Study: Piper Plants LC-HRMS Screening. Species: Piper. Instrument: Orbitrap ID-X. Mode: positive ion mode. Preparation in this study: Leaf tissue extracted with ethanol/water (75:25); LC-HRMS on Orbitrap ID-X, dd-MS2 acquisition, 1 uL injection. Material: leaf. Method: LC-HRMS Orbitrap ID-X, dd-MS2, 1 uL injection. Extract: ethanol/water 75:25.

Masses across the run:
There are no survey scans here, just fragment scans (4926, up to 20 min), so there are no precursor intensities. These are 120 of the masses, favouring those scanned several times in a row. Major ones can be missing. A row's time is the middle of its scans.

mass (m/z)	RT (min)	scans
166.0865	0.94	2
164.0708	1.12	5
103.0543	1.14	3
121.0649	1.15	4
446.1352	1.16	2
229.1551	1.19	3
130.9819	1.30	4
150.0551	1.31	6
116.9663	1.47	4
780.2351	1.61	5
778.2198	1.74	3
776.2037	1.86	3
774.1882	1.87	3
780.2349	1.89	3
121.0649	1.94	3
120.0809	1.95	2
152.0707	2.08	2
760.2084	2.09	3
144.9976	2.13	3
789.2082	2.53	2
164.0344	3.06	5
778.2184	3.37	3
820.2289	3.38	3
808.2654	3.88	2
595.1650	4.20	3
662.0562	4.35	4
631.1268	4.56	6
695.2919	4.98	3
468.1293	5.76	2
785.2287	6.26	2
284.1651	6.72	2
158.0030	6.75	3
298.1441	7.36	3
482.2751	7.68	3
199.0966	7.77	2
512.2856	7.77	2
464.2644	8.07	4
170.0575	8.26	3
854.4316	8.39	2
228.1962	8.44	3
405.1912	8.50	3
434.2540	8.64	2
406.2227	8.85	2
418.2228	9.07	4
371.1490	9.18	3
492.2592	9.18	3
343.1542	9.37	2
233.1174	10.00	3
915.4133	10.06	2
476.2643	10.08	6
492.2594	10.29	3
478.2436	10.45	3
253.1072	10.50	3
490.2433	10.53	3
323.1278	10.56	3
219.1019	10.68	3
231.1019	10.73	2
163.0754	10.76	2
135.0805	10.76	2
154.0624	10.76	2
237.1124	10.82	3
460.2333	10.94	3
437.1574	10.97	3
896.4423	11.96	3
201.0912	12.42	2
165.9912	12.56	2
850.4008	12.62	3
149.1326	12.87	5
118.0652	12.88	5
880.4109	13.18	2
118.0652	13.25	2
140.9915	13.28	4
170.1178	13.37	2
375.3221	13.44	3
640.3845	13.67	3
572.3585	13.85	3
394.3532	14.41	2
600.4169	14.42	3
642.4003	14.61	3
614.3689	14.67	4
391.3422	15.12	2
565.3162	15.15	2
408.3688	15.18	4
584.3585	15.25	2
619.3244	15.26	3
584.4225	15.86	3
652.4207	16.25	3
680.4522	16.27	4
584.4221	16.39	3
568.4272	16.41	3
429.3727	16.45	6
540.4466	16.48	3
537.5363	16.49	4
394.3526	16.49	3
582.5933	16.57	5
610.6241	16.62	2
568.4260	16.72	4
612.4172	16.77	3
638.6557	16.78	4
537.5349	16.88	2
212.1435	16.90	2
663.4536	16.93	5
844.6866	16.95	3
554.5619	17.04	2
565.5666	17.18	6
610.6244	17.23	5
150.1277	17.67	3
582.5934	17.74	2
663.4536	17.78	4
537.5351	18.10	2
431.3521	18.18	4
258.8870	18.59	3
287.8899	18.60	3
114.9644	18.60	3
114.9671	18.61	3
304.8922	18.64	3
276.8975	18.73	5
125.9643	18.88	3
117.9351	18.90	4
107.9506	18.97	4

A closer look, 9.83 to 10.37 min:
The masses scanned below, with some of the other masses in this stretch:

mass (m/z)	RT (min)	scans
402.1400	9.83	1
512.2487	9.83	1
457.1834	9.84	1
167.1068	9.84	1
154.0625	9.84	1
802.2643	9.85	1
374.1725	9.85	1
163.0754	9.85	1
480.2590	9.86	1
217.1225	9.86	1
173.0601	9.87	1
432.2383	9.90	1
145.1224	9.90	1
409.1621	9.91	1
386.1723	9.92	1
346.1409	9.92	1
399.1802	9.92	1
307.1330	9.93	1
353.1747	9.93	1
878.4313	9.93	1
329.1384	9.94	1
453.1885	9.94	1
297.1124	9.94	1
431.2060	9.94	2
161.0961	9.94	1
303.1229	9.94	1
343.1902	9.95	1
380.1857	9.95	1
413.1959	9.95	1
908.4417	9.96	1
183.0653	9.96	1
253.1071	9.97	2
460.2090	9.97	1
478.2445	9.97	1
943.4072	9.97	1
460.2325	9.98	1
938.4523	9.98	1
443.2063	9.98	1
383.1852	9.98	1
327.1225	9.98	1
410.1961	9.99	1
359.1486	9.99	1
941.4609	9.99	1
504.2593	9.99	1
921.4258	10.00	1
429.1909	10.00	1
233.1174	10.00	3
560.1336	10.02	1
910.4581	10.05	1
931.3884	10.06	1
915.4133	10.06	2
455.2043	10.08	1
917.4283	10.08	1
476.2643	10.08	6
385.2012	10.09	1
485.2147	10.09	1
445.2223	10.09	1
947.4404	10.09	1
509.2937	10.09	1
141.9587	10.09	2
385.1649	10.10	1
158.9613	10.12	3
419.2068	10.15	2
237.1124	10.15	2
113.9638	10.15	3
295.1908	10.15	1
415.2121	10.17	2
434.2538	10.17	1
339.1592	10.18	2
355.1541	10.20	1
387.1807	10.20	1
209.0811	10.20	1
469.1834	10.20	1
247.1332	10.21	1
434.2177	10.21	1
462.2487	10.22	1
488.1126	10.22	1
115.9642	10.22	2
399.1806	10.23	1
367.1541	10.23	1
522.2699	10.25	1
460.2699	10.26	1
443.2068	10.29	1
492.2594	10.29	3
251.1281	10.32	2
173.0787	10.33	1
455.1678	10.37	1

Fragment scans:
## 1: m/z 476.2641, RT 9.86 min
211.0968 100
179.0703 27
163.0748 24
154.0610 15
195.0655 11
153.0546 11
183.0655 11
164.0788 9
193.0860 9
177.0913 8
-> Ion formula probably C26H38NO7+. (p = 0.77).
Annotated peaks:
  m/z 153.0546 C8H9O3+
  m/z 163.0748 C10H11O2+
  m/z 177.0913 C11H13O2+
  m/z 179.0703 C10H11O3+
  m/z 183.0655 C9H11O4+
  m/z 193.0860 C11H13O3+
  m/z 195.0655 C10H11O4+
  m/z 211.0968 C11H15O4+

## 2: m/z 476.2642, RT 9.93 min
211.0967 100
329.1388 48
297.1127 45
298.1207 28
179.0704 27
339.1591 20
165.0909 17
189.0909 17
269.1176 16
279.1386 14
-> Likely formula C26H34O7 ([M+NH4]+, ion C26H38NO7+). (p = 0.97).
Annotated peaks:
  m/z 165.0909 C10H13O2+
  m/z 179.0704 C10H11O3+
  m/z 189.0909 C12H13O2+
  m/z 211.0967 C11H15O4+
  m/z 269.1176 C17H17O3+
  m/z 329.1388 C19H21O5+

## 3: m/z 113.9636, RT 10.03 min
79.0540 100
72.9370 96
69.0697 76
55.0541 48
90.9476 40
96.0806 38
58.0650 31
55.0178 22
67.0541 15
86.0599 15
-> Formula: undetermined. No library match.

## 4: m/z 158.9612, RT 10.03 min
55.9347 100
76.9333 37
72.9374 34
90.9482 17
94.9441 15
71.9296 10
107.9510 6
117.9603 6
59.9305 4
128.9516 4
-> Likely inorganic or metal-containing ion. (p = 0.80)

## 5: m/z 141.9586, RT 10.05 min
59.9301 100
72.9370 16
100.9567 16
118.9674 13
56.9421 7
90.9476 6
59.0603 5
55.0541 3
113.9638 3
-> Likely inorganic or metal-containing ion. (p = 0.80)

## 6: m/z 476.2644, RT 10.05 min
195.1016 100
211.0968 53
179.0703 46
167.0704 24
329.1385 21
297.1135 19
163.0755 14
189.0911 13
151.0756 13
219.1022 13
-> Ion formula probably C26H38NO7+. (p = 0.88).
Annotated peaks:
  m/z 151.0756 C9H11O2+
  m/z 163.0755 C10H11O2+
  m/z 167.0704 C9H11O3+
  m/z 179.0703 C10H11O3+
  m/z 189.0911 C12H13O2+
  m/z 195.1016 C11H15O3+
  m/z 211.0968 C11H15O4+
  m/z 219.1022 C13H15O3+
  m/z 329.1385 C19H21O5+

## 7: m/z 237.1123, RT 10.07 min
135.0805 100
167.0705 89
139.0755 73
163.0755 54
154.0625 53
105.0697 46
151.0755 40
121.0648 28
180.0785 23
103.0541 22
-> Likely formula C13H16O4 ([M+H]+, ion C13H17O4+). (p = 0.97).
Annotated peaks:
  m/z 103.0541 C8H7+
  m/z 105.0697 C8H9+
  m/z 121.0648 C8H9O+
  m/z 135.0805 C9H11O+
  m/z 139.0755 C8H11O2+
  m/z 151.0755 C9H11O2+
  m/z 154.0625 C8H10O3+•
  m/z 163.0755 C10H11O2+
  m/z 167.0705 C9H11O3+
  m/z 180.0785 C10H12O3+•

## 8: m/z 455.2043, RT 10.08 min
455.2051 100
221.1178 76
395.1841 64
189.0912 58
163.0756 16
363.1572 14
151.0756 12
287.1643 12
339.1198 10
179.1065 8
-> Ion formula probably C24H32NaO7+. (p = 0.80).
Annotated peaks:
  m/z 151.0756 C9H11O2+
  m/z 163.0756 C10H11O2+
  m/z 179.1065 C11H15O2+
  m/z 189.0912 C12H13O2+
  m/z 221.1178 C13H17O3+
  m/z 287.1643 C18H23O3+
  m/z 339.1198 C18H20NaO5+
  m/z 363.1572 C21H24NaO4+
  m/z 395.1841 C24H27O5+
  m/z 455.2051 C24H32NaO7+ precursor

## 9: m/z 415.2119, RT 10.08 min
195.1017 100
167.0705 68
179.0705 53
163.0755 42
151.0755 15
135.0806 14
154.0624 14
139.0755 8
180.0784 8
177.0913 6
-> The ion is C24H31O6+. (p = 1.00).
Annotated peaks:
  m/z 135.0806 C9H11O+
  m/z 139.0755 C8H11O2+
  m/z 151.0755 C9H11O2+
  m/z 154.0624 C8H10O3+•
  m/z 163.0755 C10H11O2+
  m/z 167.0705 C9H11O3+
  m/z 177.0913 C11H13O2+
  m/z 179.0705 C10H11O3+
  m/z 195.1017 C11H15O3+

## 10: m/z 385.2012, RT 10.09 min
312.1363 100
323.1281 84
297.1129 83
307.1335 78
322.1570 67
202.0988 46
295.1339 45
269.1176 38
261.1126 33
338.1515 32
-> The ion is C23H29O5+. (p = 0.99).
Ranked candidates for C23H30O6 [M+H-H2O]+:
  C=CC(C)C1=CC2(OC)C(=O)C(C1O)C(c1cc(OC)c(OC)c(OC)c1)C2C 21%
  other 79%
Annotated peaks:
  m/z 202.0988 C13H14O2+•
  m/z 261.1126 C15H17O4+
  m/z 269.1176 C17H17O3+
  m/z 307.1335 C20H19O3+
  m/z 312.1363 C19H20O4+•
  m/z 322.1570 C21H22O3+•
  m/z 323.1281 C20H19O4+
  m/z 338.1515 C21H22O4+•

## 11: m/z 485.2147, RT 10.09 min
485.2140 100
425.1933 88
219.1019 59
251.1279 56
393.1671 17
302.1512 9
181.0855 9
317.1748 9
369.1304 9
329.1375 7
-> Likely formula C25H34O8 ([M+Na]+, ion C25H34NaO8+). (p = 0.99).
Annotated peaks:
  m/z 181.0855 C10H13O3+
  m/z 219.1019 C13H15O3+
  m/z 251.1279 C14H19O4+
  m/z 302.1512 C18H22O4+•
  m/z 317.1748 C19H25O4+
  m/z 329.1375 C19H21O5+
  m/z 369.1304 C19H22NaO6+
  m/z 393.1671 C22H26NaO5+
  m/z 425.1933 C23H30NaO6+
  m/z 485.2140 C25H34NaO8+ precursor

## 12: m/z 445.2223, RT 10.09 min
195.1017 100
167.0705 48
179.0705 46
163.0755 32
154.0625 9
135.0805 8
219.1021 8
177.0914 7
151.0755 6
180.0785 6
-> Ion formula probably C25H33O7+. (p = 0.83).
Annotated peaks:
  m/z 135.0805 C9H11O+
  m/z 151.0755 C9H11O2+
  m/z 163.0755 C10H11O2+
  m/z 167.0705 C9H11O3+
  m/z 177.0914 C11H13O2+
  m/z 179.0705 C10H11O3+
  m/z 195.1017 C11H15O3+
  m/z 219.1021 C13H15O3+

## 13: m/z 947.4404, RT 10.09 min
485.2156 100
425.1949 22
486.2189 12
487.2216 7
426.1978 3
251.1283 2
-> Comes out with scan 11, and together they fit one molecule, C25H34O8, as [M+Na]+ there and [2M+Na]+ here. That would make the ion C50H68NaO16+.
Annotated peaks:
  m/z 425.1949 C25H29O6+

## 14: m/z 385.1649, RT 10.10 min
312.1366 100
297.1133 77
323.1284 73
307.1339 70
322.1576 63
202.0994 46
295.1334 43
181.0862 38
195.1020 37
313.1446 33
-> Ion formula probably C22H25O6+. (p = 0.59).
Annotated peaks:
  m/z 181.0862 C10H13O3+
  m/z 195.1020 C11H15O3+
  m/z 202.0994 C13H14O2+•
  m/z 295.1334 C19H19O3+
  m/z 323.1284 C20H19O4+

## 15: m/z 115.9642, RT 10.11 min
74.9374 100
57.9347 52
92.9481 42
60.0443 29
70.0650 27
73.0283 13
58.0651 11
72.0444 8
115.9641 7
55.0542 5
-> Probably not a sample metabolite as such: nickel adduct ion, NiC2H4NO+. (p = 0.86)

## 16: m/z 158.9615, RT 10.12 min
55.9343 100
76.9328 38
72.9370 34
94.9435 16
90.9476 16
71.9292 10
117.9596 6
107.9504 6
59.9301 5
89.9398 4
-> Likely salt cluster ion. (p = 0.80)

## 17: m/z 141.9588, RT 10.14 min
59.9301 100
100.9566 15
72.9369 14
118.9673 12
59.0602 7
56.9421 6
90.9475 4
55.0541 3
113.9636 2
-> Likely inorganic or metal-containing ion. (p = 0.80)

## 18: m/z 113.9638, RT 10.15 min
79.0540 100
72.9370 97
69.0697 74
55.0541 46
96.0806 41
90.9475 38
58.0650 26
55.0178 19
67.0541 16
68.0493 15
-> Formula: undetermined. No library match.

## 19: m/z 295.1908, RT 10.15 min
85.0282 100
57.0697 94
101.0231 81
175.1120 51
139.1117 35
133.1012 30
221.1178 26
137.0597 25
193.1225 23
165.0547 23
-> The ion is C17H27O4+. (p = 1.00).
Annotated peaks:
  m/z 57.0697 C4H9+
  m/z 85.0282 C4H5O2+
  m/z 101.0231 C4H5O3+
  m/z 133.1012 C10H13+
  m/z 137.0597 C8H9O2+
  m/z 139.1117 C9H15O+
  m/z 165.0547 C9H9O3+
  m/z 175.1120 C12H15O+
  m/z 193.1225 C12H17O2+
  m/z 221.1178 C13H17O3+

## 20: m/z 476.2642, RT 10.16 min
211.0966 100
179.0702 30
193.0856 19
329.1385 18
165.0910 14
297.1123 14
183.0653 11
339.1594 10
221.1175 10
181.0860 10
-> Likely formula C26H34O7 ([M+NH4]+, ion C26H38NO7+). (p = 0.97).
Annotated peaks:
  m/z 165.0910 C10H13O2+
  m/z 179.0702 C10H11O3+
  m/z 181.0860 C10H13O3+
  m/z 183.0653 C9H11O4+
  m/z 193.0856 C11H13O3+
  m/z 211.0966 C11H15O4+
  m/z 221.1175 C13H17O3+
  m/z 329.1385 C19H21O5+

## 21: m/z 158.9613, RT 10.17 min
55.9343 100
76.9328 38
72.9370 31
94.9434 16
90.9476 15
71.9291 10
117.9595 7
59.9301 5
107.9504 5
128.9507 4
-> Likely salt cluster ion. (p = 0.80)

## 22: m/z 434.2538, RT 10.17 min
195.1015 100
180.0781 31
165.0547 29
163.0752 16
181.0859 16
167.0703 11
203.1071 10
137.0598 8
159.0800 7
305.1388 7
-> Likely formula C24H32O6 ([M+NH4]+, ion C24H36NO6+). (p = 0.87).
Ranked candidates for C24H32O6 [M+NH4]+:
  Magnosalin, COc1cc(OC)c(C2C(C)C(C)C2c2cc(OC)c(OC)cc2OC)cc1OC 31%
  gamma-Diasarone, CCC1c2c(OC)cc(OC)c(OC)c2C(c2cc(OC)c(OC)cc2OC)C1C 5%
  COc1cc(CC(C)=C(C)Cc2cc(OC)c(OC)c(OC)c2)cc(OC)c1OC 4%
  COc1cc(CCc2cc(OC)c(OC)c(OCC=C(C)C)c2)cc(OC)c1OC (in silico) 3%
  COc1cc(CCc2cc(OC)c(OC)c(O)c2CC=C(C)C)cc(OC)c1OC (in silico) 3%
  other 54%
Annotated peaks:
  m/z 137.0598 C8H9O2+
  m/z 159.0800 C11H11O+
  m/z 163.0752 C10H11O2+
  m/z 165.0547 C9H9O3+
  m/z 167.0703 C9H11O3+
  m/z 180.0781 C10H12O3+•
  m/z 181.0859 C10H13O3+
  m/z 195.1015 C11H15O3+
  m/z 203.1071 C13H15O2+
  m/z 305.1388 C17H21O5+

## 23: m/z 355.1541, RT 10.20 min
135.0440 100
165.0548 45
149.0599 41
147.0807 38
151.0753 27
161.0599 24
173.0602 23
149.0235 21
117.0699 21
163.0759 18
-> Likely formula C21H22O5 ([M+H]+, ion C21H23O5+). (p = 0.84).
Ranked candidates for C21H22O5 [M+H]+:
  Futoquinol, C=CCC1=CC(OC)(C(C)=Cc2ccc3c(c2)OCO3)C(OC)=CC1=O 6%
  isofutoquinol A, C=CCC12C(=O)C=C(OC)C3(OC)C1C3(C)C2c1ccc2c(c1)OCO2 6%
  CC1C(Cc2ccc3c(c2)OCO3)OC(c2ccc3c(c2)OCO3)C1C 3%
  other 85%
Annotated peaks:
  m/z 117.0699 C9H9+
  m/z 135.0440 C8H7O2+
  m/z 147.0807 C10H11O+
  m/z 149.0235 C8H5O3+
  m/z 149.0599 C9H9O2+
  m/z 151.0753 C9H11O2+
  m/z 161.0599 C10H9O2+
  m/z 163.0759 C10H11O2+
  m/z 165.0548 C9H9O3+
  m/z 173.0602 C11H9O2+

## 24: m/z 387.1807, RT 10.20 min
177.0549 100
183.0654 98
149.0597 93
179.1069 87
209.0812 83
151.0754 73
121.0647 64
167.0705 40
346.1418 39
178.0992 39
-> The ion is C22H27O6+. (p = 1.00).
Annotated peaks:
  m/z 121.0647 C8H9O+
  m/z 149.0597 C9H9O2+
  m/z 151.0754 C9H11O2+
  m/z 167.0705 C9H11O3+
  m/z 177.0549 C10H9O3+
  m/z 178.0992 C11H14O2+•
  m/z 179.1069 C11H15O2+
  m/z 183.0654 C9H11O4+
  m/z 209.0812 C11H13O4+
  m/z 346.1418 C19H22O6+•

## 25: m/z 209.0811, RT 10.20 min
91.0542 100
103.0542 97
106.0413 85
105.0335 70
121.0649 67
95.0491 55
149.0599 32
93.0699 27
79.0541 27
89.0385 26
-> The ion is C11H13O4+. (p = 1.00).
Annotated peaks:
  m/z 79.0541 C6H7+
  m/z 89.0385 C7H5+
  m/z 91.0542 C7H7+
  m/z 93.0699 C7H9+
  m/z 95.0491 C6H7O+
  m/z 103.0542 C8H7+
  m/z 105.0335 C7H5O+
  m/z 106.0413 C7H6O+•
  m/z 121.0649 C8H9O+
  m/z 149.0599 C9H9O2+

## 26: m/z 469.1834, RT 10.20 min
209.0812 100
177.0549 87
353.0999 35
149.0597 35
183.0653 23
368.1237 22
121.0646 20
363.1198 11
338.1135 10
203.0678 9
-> Likely formula C24H30O8 ([M+Na]+, ion C24H30NaO8+). (p = 0.78).
Ranked candidates for C24H30O8 [M+Na]+:
  COc1ccc(C(OC(C)=O)C(C)Oc2c(OC)cc(CC=CO)cc2OC)cc1OC 4%
  C=CCc1c(O)cc(OC)c(OC(C)C(OC(C)=O)c2ccc(OC)c(OC)c2)c1OC (in silico) 4%
  C=CCc1cc(OC)c(OC(C)C(OC(C)=O)c2ccc(OC)c(OC)c2)c(OC)c1O (in silico) 3%
  COc1ccc(C(OC(C)=O)C(C)Oc2c(OC)cc(CC3CO3)cc2OC)cc1OC (in silico) 3%
  other 86%
Annotated peaks:
  m/z 121.0646 C8H9O+
  m/z 149.0597 C9H9O2+
  m/z 177.0549 C10H9O3+
  m/z 183.0653 C9H11O4+
  m/z 203.0678 C10H12NaO3+
  m/z 209.0812 C11H13O4+
  m/z 353.0999 C18H18NaO6+
  m/z 363.1198 C20H20NaO5+
  m/z 368.1237 C19H21NaO6+•

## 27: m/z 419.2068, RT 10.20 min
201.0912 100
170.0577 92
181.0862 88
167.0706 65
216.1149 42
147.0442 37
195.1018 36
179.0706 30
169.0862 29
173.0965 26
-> Likely formula C23H30O7 ([M+H]+, ion C23H31O7+). (p = 0.82).
Annotated peaks:
  m/z 147.0442 C9H7O2+
  m/z 167.0706 C9H11O3+
  m/z 169.0862 C9H13O3+
  m/z 170.0577 C8H10O4+•
  m/z 173.0965 C12H13O+
  m/z 179.0706 C10H11O3+
  m/z 181.0862 C10H13O3+
  m/z 195.1018 C11H15O3+
  m/z 201.0912 C13H13O2+
  m/z 216.1149 C14H16O2+•

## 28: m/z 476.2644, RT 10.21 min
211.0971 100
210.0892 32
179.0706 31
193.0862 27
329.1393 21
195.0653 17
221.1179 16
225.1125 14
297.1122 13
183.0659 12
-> Likely formula C26H34O7 ([M+NH4]+, ion C26H38NO7+). (p = 0.95).
Annotated peaks:
  m/z 179.0706 C10H11O3+
  m/z 183.0659 C9H11O4+
  m/z 193.0862 C11H13O3+
  m/z 195.0653 C10H11O4+
  m/z 210.0892 C11H14O4+•
  m/z 211.0971 C11H15O4+
  m/z 221.1179 C13H17O3+
  m/z 225.1125 C12H17O4+

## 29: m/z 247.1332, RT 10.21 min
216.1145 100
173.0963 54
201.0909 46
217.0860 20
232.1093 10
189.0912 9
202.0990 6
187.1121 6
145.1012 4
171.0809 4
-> Likely formula C15H18O3 ([M+H]+, ion C15H19O3+). (p = 0.74). Class: Naphthalenes.
Annotated peaks:
  m/z 145.1012 C11H13+
  m/z 173.0963 C12H13O+
  m/z 187.1121 C13H15O+
  m/z 189.0912 C12H13O2+
  m/z 201.0909 C13H13O2+
  m/z 216.1145 C14H16O2+•
  m/z 217.0860 C13H13O3+

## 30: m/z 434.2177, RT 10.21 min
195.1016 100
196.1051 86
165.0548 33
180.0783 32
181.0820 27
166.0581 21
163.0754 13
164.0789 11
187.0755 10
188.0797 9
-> Likely formula C23H28O7 ([M+NH4]+, ion C23H32NO7+). A better scan would help confirm this. (p = 0.92).
Annotated peaks:
  m/z 163.0754 C10H11O2+
  m/z 165.0548 C9H9O3+
  m/z 180.0783 C10H12O3+•
  m/z 187.0755 C12H11O2+
  m/z 195.1016 C11H15O3+

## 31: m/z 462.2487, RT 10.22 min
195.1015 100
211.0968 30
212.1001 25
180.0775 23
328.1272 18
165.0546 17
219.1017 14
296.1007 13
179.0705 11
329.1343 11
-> Ion formula probably C25H36NO7+. (p = 0.61).
Annotated peaks:
  m/z 165.0546 C9H9O3+
  m/z 179.0705 C10H11O3+
  m/z 180.0775 C10H12O3+•
  m/z 195.1015 C11H15O3+
  m/z 211.0968 C11H15O4+
  m/z 219.1017 C13H15O3+

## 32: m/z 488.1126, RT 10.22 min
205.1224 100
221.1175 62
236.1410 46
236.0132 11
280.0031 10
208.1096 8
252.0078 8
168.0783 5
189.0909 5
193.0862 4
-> Formula candidates: C22H22N3O8S+, score 0.22. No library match.

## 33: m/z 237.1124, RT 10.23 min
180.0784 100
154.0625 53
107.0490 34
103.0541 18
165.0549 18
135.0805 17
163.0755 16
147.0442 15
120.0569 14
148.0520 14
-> Likely formula C13H16O4 ([M+H]+, ion C13H17O4+). (p = 0.91).
Ranked candidates for C13H16O4 [M+H]+:
  C=CCc1cc(OC)c(OC(C)=O)c(OC)c1 16%
  (3,4-dimethoxy-2-prop-2-enylphenyl) acetate, C=CCc1c(OC(C)=O)ccc(OC)c1OC 4%
  (2,3-dimethoxy-5-prop-2-enylphenyl) acetate, C=CCc1cc(OC)c(OC)c(OC(C)=O)c1 4%
  2-(2,6-dimethoxy-4-prop-2-enylphenoxy)acetaldehyde, C=CCc1cc(OC)c(OCC=O)c(OC)c1 4%
  other 72%
Annotated peaks:
  m/z 103.0541 C8H7+
  m/z 107.0490 C7H7O+
  m/z 120.0569 C8H8O+•
  m/z 135.0805 C9H11O+
  m/z 147.0442 C9H7O2+
  m/z 148.0520 C9H8O2+•
  m/z 154.0625 C8H10O3+•
  m/z 163.0755 C10H11O2+
  m/z 165.0549 C9H9O3+
  m/z 180.0784 C10H12O3+•

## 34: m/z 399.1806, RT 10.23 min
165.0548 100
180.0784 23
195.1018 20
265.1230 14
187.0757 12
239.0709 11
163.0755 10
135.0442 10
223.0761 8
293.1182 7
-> Comes out with scan 30, and the two masses fit one molecule, C23H28O7, as [M+NH4]+ there and [M+H-H2O]+ here. The ion is then C23H27O6+.
Annotated peaks:
  m/z 135.0442 C8H7O2+
  m/z 163.0755 C10H11O2+
  m/z 165.0548 C9H9O3+
  m/z 180.0784 C10H12O3+•
  m/z 187.0757 C12H11O2+
  m/z 195.1018 C11H15O3+
  m/z 223.0761 C15H11O2+
  m/z 239.0709 C15H11O3+
  m/z 265.1230 C18H17O2+

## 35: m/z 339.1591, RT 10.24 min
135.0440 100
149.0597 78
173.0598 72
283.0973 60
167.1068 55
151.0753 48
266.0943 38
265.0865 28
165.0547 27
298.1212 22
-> The ion is C21H23O4+. (p = 0.96).
Annotated peaks:
  m/z 135.0440 C8H7O2+
  m/z 149.0597 C9H9O2+
  m/z 151.0753 C9H11O2+
  m/z 165.0547 C9H9O3+
  m/z 167.1068 C10H15O2+
  m/z 173.0598 C11H9O2+
  m/z 265.0865 C17H13O3+
  m/z 266.0943 C17H14O3+•

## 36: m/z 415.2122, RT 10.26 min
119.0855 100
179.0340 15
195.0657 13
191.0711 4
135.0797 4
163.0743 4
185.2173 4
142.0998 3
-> Eplerenone, COC(=O)C1CC2=CC(=O)CCC2(C)C23OC2CC2(C)C(CCC24CCC(=O)O4)C13; C24H30O6, [M+H]+. No standard was run. (p = 0.97).
Ranked candidates for C24H30O6 [M+H]+:
  Eplerenone, COC(=O)C1CC2=CC(=O)CCC2(C)C23OC2CC2(C)C(CCC24CCC(=O)O4)C13 97%
  other 3%
Annotated peaks:
  m/z 119.0855 C9H11+
  m/z 135.0797 C9H11O+
  m/z 163.0743 C10H11O2+
  m/z 179.0340 C9H7O4+
  m/z 195.0657 C10H11O4+

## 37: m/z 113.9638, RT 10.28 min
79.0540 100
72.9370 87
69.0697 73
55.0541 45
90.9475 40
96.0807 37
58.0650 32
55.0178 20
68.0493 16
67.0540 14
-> Formula: undetermined. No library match.

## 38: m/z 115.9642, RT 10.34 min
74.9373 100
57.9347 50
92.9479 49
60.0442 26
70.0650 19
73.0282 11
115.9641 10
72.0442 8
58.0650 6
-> Probably not a sample metabolite as such: nickel adduct ion, NiC2H4NO+. (p = 0.86)

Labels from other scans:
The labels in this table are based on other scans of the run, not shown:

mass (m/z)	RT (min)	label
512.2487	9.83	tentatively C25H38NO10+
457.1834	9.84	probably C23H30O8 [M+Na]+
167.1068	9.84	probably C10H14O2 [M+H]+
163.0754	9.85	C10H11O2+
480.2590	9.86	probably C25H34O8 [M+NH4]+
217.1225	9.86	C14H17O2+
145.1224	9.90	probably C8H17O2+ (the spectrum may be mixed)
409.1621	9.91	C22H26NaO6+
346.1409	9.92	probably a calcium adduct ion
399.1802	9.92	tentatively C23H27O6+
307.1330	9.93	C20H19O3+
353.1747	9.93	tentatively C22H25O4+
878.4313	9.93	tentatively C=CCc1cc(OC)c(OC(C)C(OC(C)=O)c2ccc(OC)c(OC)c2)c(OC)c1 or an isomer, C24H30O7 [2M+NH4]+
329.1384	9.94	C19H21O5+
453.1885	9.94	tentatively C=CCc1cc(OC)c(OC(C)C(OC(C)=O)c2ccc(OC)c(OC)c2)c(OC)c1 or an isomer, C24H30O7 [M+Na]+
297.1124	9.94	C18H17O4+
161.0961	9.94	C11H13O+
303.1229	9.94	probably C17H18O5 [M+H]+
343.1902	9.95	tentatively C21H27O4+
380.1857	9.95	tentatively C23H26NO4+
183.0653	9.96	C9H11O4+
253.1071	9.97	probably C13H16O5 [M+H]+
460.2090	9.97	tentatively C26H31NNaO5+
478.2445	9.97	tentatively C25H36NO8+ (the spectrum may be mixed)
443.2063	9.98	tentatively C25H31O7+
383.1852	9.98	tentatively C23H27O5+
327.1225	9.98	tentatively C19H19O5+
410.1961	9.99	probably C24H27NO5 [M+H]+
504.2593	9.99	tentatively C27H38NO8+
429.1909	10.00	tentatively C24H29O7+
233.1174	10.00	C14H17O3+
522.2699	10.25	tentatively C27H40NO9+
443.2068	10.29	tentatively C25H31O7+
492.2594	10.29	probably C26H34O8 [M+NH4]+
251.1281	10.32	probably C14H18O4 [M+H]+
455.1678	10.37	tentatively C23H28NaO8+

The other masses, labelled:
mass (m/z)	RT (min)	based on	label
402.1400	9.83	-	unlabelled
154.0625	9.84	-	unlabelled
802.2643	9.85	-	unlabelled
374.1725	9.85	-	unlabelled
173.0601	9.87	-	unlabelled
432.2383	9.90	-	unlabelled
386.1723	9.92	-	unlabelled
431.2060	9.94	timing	probably [M+H]+ of the molecule that gives 453.1885 (C24H30O7)
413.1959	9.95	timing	probably [M+H-H2O]+ of the molecule that gives 878.4313 (C24H30O7)
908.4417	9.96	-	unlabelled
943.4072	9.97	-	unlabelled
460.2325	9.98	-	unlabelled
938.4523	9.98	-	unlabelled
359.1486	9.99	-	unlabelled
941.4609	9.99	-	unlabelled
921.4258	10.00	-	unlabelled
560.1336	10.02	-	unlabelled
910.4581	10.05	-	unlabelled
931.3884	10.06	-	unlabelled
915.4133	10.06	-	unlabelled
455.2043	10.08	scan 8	tentatively C24H32NaO7+
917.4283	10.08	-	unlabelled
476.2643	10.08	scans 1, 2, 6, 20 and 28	probably C26H34O7 [M+NH4]+
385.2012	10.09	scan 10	C23H29O5+
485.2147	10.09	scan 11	probably C25H34O8 [M+Na]+
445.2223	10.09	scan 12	tentatively C25H33O7+
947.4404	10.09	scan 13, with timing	probably [2M+Na]+ of the molecule that gives 485.2147 (C25H34O8)
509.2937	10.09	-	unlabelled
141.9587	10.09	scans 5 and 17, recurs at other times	probably an inorganic or metal-containing ion (perhaps background, or a peak's tail)
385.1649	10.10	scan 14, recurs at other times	tentatively C22H25O6+ (perhaps background, or a peak's tail)
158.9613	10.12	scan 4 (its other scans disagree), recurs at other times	probably an inorganic or metal-containing ion (perhaps background, or a peak's tail)
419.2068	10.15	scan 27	probably C23H30O7 [M+H]+
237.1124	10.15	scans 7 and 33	probably C13H16O4 [M+H]+
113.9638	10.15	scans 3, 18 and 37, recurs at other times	unlabelled (perhaps background, or a peak's tail)
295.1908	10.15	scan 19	C17H27O4+
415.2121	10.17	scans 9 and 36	Eplerenone, C24H30O6 [M+H]+
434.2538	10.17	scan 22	probably C24H32O6 [M+NH4]+
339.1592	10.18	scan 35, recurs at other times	C21H23O4+ (perhaps background, or a peak's tail)
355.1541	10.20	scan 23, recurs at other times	probably C21H22O5 [M+H]+ (perhaps background, or a peak's tail)
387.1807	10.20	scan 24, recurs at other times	C22H27O6+ (perhaps background, or a peak's tail)
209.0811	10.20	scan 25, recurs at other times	C11H13O4+ (perhaps background, or a peak's tail)
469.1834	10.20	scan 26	probably C24H30O8 [M+Na]+
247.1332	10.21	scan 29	probably C15H18O3 [M+H]+
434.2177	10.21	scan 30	probably C23H28O7 [M+NH4]+
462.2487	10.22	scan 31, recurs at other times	tentatively C25H36NO7+ (perhaps background, or a peak's tail)
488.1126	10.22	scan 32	unlabelled
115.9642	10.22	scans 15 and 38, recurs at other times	probably a nickel adduct ion (perhaps background, or a peak's tail)
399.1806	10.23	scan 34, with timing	probably [M+H-H2O]+ of the molecule that gives 434.2177 (C23H28O7)
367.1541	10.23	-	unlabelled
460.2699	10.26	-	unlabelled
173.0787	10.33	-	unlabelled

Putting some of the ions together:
- At 9.93 min, 2 masses probably come from one molecule, tentatively C=CCc1cc(OC)c(OC(C)C(OC(C)=O)c2ccc(OC)c(OC)c2)c(OC)c1 or an isomer (C24H30O7): 878.4313 [2M+NH4]+ and 413.1959 [M+H-H2O]+.
- At 9.94 min, 2 masses probably come from one molecule, tentatively C=CCc1cc(OC)c(OC(C)C(OC(C)=O)c2ccc(OC)c(OC)c2)c(OC)c1 or an isomer (C24H30O7): 453.1885 [M+Na]+ and 431.2060 [M+H]+.
- At 10.09 min, 2 masses probably come from one molecule, C25H34O8: 485.2147 [M+Na]+ and 947.4404 [2M+Na]+.
- At 10.21 min, 2 masses probably come from one molecule, C23H28O7: 434.2177 [M+NH4]+ and 399.1806 [M+H-H2O]+.